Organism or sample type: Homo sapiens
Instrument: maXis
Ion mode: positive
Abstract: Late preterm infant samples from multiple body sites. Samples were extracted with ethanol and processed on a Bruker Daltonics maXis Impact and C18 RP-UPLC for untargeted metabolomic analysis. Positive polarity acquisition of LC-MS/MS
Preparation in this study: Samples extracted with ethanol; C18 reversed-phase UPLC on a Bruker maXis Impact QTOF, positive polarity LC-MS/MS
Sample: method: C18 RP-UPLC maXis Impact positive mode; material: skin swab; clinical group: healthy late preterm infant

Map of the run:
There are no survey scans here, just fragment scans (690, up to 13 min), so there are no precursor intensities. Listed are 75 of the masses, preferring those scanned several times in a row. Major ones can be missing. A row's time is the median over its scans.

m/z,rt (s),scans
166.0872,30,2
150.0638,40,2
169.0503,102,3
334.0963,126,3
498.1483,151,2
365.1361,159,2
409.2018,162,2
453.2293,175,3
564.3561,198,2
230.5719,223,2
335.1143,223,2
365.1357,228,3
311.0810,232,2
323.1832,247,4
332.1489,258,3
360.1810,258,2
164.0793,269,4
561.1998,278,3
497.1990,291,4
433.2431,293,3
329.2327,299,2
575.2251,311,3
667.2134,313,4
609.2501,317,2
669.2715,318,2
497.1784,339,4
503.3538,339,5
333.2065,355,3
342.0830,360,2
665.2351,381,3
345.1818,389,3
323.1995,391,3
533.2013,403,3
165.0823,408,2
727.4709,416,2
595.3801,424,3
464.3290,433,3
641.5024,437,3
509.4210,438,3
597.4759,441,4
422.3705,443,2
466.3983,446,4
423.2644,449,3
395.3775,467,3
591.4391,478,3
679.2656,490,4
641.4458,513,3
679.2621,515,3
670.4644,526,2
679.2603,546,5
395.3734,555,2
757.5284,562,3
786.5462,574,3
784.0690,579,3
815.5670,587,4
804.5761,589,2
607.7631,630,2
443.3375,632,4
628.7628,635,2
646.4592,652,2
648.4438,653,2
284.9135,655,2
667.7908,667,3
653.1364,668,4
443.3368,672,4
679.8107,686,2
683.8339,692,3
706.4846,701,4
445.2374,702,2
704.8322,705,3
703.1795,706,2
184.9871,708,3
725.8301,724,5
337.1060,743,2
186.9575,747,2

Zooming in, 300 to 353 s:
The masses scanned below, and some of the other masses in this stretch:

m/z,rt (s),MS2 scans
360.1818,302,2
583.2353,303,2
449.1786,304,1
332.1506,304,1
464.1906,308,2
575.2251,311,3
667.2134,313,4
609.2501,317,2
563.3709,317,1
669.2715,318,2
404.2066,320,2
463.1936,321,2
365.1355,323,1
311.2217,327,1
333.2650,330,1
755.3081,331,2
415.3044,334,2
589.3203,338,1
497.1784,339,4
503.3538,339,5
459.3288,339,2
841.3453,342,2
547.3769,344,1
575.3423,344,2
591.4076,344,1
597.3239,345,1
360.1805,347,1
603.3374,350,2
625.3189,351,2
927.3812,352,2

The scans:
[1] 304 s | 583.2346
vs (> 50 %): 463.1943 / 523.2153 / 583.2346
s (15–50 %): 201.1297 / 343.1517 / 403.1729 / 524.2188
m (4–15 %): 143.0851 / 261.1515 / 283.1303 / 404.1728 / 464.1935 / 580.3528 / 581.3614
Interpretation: Neutral losses: C2H4O2 to 523.2153, C6H12O6 to 403.1729. Assigned product ions: 403.1729 C20H28NaO7+, 343.1517 C18H24NaO5+, 201.1297 C14H17O+. Tentative composition C26H40NaO13+.

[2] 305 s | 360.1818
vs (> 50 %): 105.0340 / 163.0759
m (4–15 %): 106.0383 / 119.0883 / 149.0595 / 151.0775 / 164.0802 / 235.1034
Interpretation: Peaks explained: 163.0759 C10H11O2+, 149.0595 C9H9O2+, 105.0340 C7H5O+. Tentatively Di(propylene glycol) dibenzoate, CC(COCC(C)OC(=O)c1ccccc1)OC(=O)c1ccccc1 (C20H22O5, [M+NH4]+). Class: Benzene and substituted derivatives.
Structure candidates for C20H22O5 [M+NH4]+, most likely first:
  Di(propylene glycol) dibenzoate, CC(COCC(C)OC(=O)c1ccccc1)OC(=O)c1ccccc1: 62%
  2-(2-benzoyloxypropoxy)propyl benzoate, CC(COC(=O)c1ccccc1)OCC(C)OC(=O)c1ccccc1: 14%
  2-(1-benzoyloxypropan-2-yloxy)propyl benzoate, CC(COC(=O)c1ccccc1)OC(C)COC(=O)c1ccccc1: 6%
  3-(3-benzoyloxypropoxy)propyl benzoate, O=C(OCCCOCCCOC(=O)c1ccccc1)c1ccccc1: 4%
  something else: 14%

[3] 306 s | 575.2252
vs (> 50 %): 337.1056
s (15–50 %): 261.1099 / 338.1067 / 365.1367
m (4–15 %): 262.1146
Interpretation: Tentative composition C31H36NaO9+.

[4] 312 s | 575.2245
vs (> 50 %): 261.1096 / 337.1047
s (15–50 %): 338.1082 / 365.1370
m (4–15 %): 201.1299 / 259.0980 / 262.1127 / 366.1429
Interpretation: Fragments: 259.0980 C15H15O4+, 201.1299 C14H17O+. Tentative composition C31H36NaO9+.

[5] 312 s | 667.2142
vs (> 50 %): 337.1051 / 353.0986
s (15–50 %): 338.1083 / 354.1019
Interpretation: Candidate ion formulas, none certain: C38H35O11+ 0.12.

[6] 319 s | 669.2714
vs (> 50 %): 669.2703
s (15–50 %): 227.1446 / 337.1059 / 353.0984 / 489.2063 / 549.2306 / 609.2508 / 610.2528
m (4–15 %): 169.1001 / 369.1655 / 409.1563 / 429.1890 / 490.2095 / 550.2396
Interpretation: Neutral losses: C2H4O2 to 609.2508, C6H12O6 to 489.2063. Peaks explained: 489.2063 C24H34NaO9+, 429.1890 C22H30NaO7+, 409.1563 C13H29O14+, 369.1655 C20H26NaO5+, 227.1446 C16H19O+. Tentative composition C30H46NaO15+.

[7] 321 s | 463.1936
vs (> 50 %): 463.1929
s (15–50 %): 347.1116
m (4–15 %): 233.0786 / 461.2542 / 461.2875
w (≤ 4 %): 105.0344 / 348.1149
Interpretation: Assigned product ions: 347.1116 C16H20NaO7+, 105.0344 C7H5O+. Ion C22H32NaO9+, likely [M+Na]+ of C22H32O9; structure open.

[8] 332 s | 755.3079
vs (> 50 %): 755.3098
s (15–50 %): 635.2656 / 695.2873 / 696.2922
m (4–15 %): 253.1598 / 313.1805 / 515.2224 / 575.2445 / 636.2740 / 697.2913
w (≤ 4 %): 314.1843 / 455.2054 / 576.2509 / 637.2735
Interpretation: Neutral losses: C2H4O2 to 695.2873, C6H12O6 to 575.2445. Fragments: 575.2445 C28H40NaO11+, 515.2224 C26H36NaO9+. Tentative composition C34H52NaO17+.

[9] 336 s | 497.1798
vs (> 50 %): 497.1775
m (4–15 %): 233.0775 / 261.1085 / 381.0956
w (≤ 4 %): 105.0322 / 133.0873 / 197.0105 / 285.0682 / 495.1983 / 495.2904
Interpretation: Assigned ions: 261.1085 C13H18NaO4+, 233.0775 C11H14NaO4+. Ion C25H30NaO9+, likely [M+Na]+ of C25H30O9; structure open. Class: Benzene and substituted derivatives.

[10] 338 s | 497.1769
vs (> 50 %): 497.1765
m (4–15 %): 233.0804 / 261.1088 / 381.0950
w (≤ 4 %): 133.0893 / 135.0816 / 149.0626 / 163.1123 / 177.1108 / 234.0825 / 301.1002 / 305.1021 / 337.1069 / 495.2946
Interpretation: Peaks explained: 381.0950 C19H18NaO7+, 261.1088 C13H18NaO4+. Ion C25H30NaO9+, likely [M+Na]+ of C25H30O9; structure open. Class: Benzene and substituted derivatives.

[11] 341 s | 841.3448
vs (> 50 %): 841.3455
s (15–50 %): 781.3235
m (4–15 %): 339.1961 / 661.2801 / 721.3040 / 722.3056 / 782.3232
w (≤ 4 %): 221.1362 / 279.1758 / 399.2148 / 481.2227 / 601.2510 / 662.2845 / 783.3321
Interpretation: Neutral losses: C2H4O2 to 781.3235, C6H12O6 to 661.2801.

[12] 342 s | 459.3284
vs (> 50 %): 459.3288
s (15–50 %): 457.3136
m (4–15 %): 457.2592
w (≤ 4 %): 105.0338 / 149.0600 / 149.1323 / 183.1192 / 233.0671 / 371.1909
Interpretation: Candidate ion formulas, none certain: C25H47O7+ 0.13.

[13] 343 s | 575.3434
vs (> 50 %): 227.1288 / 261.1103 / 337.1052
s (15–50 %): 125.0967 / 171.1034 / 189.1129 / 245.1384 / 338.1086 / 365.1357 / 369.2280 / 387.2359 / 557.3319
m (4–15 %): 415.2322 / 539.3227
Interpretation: Neutral losses: H2O to 557.3319, 2 H2O to 539.3227. Fragment formulas: 261.1103 C15H17O4+, 227.1288 C12H19O4+. Tentative composition C29H51O11+.

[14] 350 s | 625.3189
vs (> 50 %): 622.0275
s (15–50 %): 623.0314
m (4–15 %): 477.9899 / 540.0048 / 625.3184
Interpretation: Tentative composition C30H50NaO12+. This scan alone may not settle the call. Much of the strong signal is not assigned to this ion.

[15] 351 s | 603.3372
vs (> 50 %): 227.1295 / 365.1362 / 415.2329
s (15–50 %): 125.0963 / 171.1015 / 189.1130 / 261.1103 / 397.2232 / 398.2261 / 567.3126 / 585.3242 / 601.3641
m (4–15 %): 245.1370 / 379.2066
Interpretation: Neutral losses: H2O to 585.3242, 2 H2O to 567.3126. Assigned product ions: 415.2329 C21H35O8+, 227.1295 C12H19O4+, 189.1130 C9H17O4+. Tentative composition C30H51O12+.

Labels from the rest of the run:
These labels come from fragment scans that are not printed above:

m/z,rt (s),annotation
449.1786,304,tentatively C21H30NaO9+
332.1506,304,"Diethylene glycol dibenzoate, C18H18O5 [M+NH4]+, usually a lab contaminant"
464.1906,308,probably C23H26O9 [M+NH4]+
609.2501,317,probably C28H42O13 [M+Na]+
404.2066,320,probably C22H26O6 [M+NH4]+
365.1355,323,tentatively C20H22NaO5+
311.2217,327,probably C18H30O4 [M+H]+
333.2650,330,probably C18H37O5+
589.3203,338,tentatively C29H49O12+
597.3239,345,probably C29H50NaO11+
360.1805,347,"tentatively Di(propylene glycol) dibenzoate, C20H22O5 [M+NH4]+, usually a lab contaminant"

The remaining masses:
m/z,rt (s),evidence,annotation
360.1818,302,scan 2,"tentatively Di(propylene glycol) dibenzoate, C20H22O5 [M+NH4]+, usually a lab contaminant"
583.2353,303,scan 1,tentatively C26H40NaO13+
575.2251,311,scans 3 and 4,tentatively C31H36NaO9+
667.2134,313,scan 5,not assigned
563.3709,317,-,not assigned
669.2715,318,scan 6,tentatively C30H46NaO15+
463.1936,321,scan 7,probably C22H32O9 [M+Na]+
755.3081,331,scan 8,tentatively C34H52NaO17+
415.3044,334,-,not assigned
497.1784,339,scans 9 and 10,probably C25H30O9 [M+Na]+
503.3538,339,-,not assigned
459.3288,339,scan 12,not assigned
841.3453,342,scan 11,not assigned
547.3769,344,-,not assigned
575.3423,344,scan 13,tentatively C29H51O11+
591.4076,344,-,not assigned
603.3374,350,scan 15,tentatively C30H51O12+
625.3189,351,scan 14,tentatively C30H50NaO12+ (the spectrum may be mixed)
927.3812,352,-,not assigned